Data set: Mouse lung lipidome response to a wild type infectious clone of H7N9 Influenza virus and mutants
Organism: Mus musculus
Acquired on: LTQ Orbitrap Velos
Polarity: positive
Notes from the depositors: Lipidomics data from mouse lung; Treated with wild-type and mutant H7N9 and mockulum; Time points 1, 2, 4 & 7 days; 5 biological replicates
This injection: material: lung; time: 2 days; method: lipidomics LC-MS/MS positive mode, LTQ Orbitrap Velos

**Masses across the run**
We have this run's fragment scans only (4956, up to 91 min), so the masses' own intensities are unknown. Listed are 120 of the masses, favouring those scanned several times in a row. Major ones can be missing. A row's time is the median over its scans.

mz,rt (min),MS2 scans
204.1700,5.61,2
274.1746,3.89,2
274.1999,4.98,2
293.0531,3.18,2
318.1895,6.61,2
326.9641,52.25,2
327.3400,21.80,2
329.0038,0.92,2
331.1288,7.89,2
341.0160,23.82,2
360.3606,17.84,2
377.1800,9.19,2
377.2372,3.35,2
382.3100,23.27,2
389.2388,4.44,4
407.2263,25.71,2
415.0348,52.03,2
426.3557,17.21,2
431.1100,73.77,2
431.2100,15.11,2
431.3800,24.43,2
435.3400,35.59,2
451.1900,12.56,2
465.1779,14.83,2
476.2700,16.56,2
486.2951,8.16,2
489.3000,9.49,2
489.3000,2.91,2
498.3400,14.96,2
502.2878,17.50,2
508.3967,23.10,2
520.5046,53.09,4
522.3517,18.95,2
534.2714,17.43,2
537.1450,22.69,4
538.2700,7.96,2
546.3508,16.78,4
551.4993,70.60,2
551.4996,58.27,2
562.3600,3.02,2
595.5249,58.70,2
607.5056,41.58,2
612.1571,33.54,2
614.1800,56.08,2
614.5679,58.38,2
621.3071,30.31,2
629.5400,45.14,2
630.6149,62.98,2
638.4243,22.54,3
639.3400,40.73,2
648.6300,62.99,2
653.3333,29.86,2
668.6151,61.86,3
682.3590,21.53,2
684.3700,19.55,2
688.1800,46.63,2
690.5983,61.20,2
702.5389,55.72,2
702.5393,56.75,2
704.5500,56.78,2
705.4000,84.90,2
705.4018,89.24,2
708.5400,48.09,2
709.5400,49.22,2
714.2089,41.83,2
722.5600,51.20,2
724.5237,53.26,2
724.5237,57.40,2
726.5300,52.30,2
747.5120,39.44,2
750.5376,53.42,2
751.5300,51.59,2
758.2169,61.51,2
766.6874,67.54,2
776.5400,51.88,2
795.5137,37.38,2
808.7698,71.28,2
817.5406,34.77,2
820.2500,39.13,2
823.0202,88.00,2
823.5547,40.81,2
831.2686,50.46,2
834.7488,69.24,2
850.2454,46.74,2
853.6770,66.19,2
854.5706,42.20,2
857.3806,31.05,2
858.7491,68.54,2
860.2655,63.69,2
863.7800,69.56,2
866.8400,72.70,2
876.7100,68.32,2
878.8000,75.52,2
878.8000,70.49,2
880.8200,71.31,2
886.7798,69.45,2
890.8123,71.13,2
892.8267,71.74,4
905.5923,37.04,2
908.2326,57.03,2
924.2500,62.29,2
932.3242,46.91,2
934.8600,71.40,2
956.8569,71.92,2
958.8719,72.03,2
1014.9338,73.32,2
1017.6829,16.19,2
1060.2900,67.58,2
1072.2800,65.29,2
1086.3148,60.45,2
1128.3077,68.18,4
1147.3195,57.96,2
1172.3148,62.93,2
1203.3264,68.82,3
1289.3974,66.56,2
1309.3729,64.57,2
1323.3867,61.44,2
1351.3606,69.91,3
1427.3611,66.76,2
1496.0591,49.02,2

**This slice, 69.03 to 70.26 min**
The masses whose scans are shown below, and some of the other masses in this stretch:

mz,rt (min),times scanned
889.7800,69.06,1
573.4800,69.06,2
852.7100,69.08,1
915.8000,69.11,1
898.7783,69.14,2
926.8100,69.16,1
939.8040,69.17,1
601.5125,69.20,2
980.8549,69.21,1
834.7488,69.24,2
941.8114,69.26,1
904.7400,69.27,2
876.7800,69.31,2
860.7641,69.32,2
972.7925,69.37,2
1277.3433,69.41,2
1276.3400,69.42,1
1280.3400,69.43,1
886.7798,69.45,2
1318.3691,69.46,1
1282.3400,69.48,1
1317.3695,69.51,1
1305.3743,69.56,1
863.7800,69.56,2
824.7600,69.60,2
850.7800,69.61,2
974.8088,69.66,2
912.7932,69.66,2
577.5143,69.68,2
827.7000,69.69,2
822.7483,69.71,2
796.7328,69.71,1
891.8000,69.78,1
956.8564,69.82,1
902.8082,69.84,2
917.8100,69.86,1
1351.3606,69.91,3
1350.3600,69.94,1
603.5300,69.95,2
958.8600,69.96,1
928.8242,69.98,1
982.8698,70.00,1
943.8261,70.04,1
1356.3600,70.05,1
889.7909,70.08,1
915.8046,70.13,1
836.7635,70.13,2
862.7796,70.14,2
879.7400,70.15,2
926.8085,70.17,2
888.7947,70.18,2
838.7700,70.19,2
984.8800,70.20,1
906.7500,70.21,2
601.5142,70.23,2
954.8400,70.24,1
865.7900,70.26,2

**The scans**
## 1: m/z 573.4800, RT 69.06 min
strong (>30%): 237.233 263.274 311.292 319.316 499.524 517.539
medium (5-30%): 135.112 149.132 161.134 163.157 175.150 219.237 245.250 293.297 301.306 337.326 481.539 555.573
Low-mass fragments fit 149.132 C11H17+, 135.112 C5H15N2O2+.

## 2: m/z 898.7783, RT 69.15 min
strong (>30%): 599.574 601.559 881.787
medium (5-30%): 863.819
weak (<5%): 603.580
Tentative composition C55H105NNaO6+. This ion alone may not settle the call. Estimated probability 0.73.

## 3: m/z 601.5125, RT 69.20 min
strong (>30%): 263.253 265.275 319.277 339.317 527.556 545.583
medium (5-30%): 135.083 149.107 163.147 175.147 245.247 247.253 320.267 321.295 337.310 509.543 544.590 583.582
Tentative composition C39H69O4+. A better scan would help confirm this. Some main peaks are unassigned, so the spectrum may be mixed.

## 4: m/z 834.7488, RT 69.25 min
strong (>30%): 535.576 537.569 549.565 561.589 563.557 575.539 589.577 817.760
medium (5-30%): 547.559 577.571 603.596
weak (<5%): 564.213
Tentative composition C52H100NO6+.

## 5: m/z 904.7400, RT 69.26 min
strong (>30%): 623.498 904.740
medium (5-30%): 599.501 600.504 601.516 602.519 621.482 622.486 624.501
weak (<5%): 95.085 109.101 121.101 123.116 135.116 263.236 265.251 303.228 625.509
Low-mass fragments fit 135.116 C10H15+, 123.116 C9H15+, 121.101 C9H13+, 109.101 C8H13+, 95.085 C7H11+.

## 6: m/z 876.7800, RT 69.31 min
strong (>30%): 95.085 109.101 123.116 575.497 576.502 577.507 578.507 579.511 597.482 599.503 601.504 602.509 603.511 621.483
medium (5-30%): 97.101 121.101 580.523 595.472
Low-mass fragments fit 123.116 C9H15+, 121.101 C9H13+, 109.101 C8H13+, 97.101 C7H13+, 95.085 C7H11+.

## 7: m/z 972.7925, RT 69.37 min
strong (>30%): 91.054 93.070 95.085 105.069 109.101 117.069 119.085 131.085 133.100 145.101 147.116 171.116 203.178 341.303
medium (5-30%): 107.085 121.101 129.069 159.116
Ion C63H106NO6+, likely [M+NH4]+ of C63H102O6; structure open. A better scan would help confirm this. Estimated probability 0.92.
Assigned peaks:
- 341.303 C21H41O3+
- 203.178 C15H23+
- 171.116 C13H15+
- 159.116 C12H15+
- 147.116 C11H15+
- 145.101 C11H13+
- 133.100 C10H13+
- 131.085 C10H11+
- 129.069 C10H9+
- 121.101 C9H13+
- 119.085 C9H11+
- 117.069 C9H9+
- 109.101 C8H13+
- 107.085 C8H11+
- 105.069 C8H9+
- 95.085 C7H11+
- 93.070 C7H9+
- 91.054 C7H7+

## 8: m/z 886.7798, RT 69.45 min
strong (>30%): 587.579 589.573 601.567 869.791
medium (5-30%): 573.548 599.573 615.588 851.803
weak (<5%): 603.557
Composition C56H104NO6+; not identified further. A better scan would help confirm this.

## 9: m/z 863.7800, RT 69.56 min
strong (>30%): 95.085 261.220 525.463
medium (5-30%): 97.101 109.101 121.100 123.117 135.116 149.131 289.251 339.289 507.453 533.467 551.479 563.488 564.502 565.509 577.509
Tentative composition C53H103N2O6+. This ion alone may not settle the call. Estimated probability 0.65.
Assigned peaks:
- 563.488 C35H65NO4+•
- 533.467 C33H61N2O3+
- 339.289 C21H39O3+
- 289.251 C20H33O+
- 261.220 C18H29O+
- 135.116 C10H15+
- 123.117 C9H15+
- 121.100 C9H13+
- 109.101 C8H13+
- 97.101 C7H13+
- 95.085 C7H11+

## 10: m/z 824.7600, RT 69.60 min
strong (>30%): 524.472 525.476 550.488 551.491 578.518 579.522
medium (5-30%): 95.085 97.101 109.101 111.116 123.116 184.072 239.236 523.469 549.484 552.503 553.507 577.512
Low-mass fragments fit 123.116 C9H15+, 111.116 C8H15+, 109.101 C8H13+, 97.101 C7H13+, 95.085 C7H11+.

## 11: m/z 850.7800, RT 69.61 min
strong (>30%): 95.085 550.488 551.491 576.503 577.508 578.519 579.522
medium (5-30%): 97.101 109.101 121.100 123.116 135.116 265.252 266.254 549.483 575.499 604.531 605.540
Low-mass fragments fit 135.116 C10H15+, 123.116 C9H15+, 121.100 C9H13+, 109.101 C8H13+, 97.101 C7H13+, 95.085 C7H11+.

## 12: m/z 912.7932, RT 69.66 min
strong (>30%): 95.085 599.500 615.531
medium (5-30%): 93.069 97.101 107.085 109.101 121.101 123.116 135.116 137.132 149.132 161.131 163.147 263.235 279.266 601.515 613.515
[M+NH4]+ of TG 55:5, C58H102O6 (rule-based lipid annotation).
Assigned peaks:
- 615.531 C40H71O4+
- 613.515 C40H69O4+
- 601.515 C39H69O4+
- 599.500 C39H67O4+
- 279.266 C19H35O+
- 263.235 C18H31O+
- 163.147 C12H19+
- 161.131 C12H17+
- 149.132 C11H17+
- 137.132 C10H17+
- 135.116 C10H15+
- 123.116 C9H15+
- 121.101 C9H13+
- 109.101 C8H13+
- 107.085 C8H11+
- 97.101 C7H13+
- 95.085 C7H11+
- 93.069 C7H9+

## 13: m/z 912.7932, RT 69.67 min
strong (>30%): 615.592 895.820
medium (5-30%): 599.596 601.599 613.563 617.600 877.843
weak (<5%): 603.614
Tentative composition C58H106NO6+. Some main peaks are unassigned, so the spectrum may be mixed.

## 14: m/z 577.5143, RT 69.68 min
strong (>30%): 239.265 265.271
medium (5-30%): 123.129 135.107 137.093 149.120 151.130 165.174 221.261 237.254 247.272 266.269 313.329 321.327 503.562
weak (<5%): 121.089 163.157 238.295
Composition C37H69O4+; not identified further. A better scan would help confirm this. Some main peaks are unassigned, so the spectrum may be mixed.

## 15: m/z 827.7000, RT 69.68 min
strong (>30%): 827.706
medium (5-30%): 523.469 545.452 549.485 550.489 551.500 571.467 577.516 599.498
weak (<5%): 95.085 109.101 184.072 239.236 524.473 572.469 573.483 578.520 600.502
Ion C51H96NaO6+, likely [M+Na]+ of C51H96O6; structure open. Estimated probability 0.97.
Assigned peaks:
- 827.706 C51H96NaO6+ (precursor)
- 599.498 C37H68NaO4+
- 571.467 C35H64NaO4+
- 239.236 C16H31O+
- 109.101 C8H13+
- 95.085 C7H11+

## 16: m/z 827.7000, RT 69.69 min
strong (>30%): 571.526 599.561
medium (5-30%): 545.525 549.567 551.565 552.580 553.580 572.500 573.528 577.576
Ion C51H96NaO6+, likely [M+Na]+ of C51H96O6; structure open. A better scan would help confirm this. Estimated probability 0.92.
Assigned peaks:
- 599.561 C37H75O5+
- 571.526 C35H71O5+

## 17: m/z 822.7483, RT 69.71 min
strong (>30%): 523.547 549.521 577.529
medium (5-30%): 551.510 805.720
Ion C51H100NO6+, likely [M+NH4]+ of C51H96O6; structure open.

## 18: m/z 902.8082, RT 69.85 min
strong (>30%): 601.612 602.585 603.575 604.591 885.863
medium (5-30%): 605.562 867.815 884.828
Tentative composition C57H108NO6+. A better scan would help confirm this.

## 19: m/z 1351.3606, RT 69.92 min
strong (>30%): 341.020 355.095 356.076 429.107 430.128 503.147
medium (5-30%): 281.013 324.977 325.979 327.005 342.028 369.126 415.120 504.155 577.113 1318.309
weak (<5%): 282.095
Reads as siloxane background ion. A better scan would help confirm this. Estimated probability 0.93.

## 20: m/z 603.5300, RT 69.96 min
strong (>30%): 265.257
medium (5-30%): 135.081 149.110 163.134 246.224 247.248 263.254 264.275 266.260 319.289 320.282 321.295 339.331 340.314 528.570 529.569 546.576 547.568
Tentative composition C39H71O4+. Some main peaks are unassigned, so the spectrum may be mixed.

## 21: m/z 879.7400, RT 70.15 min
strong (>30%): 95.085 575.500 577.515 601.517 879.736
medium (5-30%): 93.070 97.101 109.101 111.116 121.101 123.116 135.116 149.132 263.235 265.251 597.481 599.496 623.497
Tentative composition C57H99O6+.
Assigned peaks:
- 879.736 C57H99O6+ (precursor)
- 601.517 C39H69O4+
- 577.515 C37H69O4+
- 575.500 C37H67O4+
- 265.251 C18H33O+
- 263.235 C18H31O+
- 149.132 C11H17+
- 135.116 C10H15+
- 123.116 C9H15+
- 121.101 C9H13+
- 111.116 C8H15+
- 109.101 C8H13+
- 97.101 C7H13+
- 95.085 C7H11+
- 93.070 C7H9+

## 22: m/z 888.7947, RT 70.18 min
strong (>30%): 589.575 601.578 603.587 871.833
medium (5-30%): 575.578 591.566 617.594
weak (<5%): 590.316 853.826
Tentative composition C56H106NO6+. Estimated probability 0.74.
Assigned peaks:
- 601.578 C40H75NO2+•
- 591.566 C39H75O3+

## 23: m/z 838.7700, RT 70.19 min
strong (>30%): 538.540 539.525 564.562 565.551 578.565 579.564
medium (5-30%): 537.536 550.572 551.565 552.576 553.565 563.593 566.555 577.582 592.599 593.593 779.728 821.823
Composition C52H102NO6+; not identified further. What was isolated is the M+2 isotope of that ion.

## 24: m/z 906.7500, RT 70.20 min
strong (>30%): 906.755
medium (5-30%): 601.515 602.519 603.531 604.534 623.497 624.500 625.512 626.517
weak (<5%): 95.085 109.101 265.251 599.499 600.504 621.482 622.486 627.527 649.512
Tentative composition C58H100NO6+. A better scan would help confirm this.

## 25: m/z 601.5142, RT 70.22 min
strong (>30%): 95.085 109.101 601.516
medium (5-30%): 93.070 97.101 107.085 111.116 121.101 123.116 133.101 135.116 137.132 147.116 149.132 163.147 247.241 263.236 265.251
Ion C39H69O4+, likely [M+H-H2O]+ of C39H70O5; structure open. Estimated probability 0.85.
Assigned peaks:
- 601.516 C39H69O4+ (precursor)
- 265.251 C18H33O+
- 263.236 C18H31O+
- 247.241 C18H31+
- 163.147 C12H19+
- 149.132 C11H17+
- 147.116 C11H15+
- 137.132 C10H17+
- 135.116 C10H15+
- 133.101 C10H13+
- 123.116 C9H15+
- 121.101 C9H13+
- 111.116 C8H15+
- 109.101 C8H13+
- 107.085 C8H11+
- 97.101 C7H13+
- 95.085 C7H11+
- 93.070 C7H9+

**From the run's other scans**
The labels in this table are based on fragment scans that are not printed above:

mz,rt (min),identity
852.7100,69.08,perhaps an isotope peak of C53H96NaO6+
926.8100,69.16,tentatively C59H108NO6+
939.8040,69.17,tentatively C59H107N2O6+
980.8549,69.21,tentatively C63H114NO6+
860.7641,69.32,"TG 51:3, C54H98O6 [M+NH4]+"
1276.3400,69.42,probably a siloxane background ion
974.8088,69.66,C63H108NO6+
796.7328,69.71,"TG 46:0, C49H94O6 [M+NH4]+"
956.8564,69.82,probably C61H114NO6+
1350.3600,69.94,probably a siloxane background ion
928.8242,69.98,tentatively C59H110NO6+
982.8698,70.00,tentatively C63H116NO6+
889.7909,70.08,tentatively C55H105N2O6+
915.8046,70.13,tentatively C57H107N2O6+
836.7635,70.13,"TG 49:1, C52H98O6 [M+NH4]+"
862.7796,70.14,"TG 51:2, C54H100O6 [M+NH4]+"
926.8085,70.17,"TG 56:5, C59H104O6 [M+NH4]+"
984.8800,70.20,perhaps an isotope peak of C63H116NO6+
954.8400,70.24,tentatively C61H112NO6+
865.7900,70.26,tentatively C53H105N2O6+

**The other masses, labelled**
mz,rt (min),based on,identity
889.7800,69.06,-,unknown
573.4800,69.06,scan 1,unknown
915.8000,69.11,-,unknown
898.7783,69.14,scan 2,tentatively C55H105NNaO6+
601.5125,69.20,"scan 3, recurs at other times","tentatively C39H69O4+ (the spectrum may be mixed) (perhaps background, or a peak's tail)"
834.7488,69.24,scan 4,tentatively C52H100NO6+
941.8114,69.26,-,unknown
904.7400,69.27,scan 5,unknown
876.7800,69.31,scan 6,unknown
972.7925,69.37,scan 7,probably C63H102O6 [M+NH4]+
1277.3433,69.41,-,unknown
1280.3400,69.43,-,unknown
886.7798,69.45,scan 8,probably C56H104NO6+
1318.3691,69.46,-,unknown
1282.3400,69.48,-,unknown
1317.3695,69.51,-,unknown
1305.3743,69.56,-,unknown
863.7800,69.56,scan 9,tentatively C53H103N2O6+
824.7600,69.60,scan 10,unknown
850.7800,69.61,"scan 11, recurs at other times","unknown (perhaps background, or a peak's tail)"
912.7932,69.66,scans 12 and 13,"TG 55:5, C58H102O6 [M+NH4]+"
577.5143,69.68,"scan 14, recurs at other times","probably C37H69O4+ (the spectrum may be mixed) (perhaps background, or a peak's tail)"
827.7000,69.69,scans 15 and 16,probably C51H96O6 [M+Na]+
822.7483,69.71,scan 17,probably C51H96O6 [M+NH4]+
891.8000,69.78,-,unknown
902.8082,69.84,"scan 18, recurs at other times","tentatively C57H108NO6+ (perhaps background, or a peak's tail)"
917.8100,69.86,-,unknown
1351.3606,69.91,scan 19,probably a siloxane background ion
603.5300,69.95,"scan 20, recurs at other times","tentatively C39H71O4+ (the spectrum may be mixed) (perhaps background, or a peak's tail)"
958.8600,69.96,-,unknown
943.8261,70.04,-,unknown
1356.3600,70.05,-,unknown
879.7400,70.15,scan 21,tentatively C57H99O6+
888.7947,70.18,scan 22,tentatively C56H106NO6+
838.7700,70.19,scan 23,perhaps an isotope peak of C52H102NO6+
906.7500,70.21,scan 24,tentatively C58H100NO6+
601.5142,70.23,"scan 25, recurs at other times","probably C39H70O5 [M+H-H2O]+ (perhaps background, or a peak's tail)"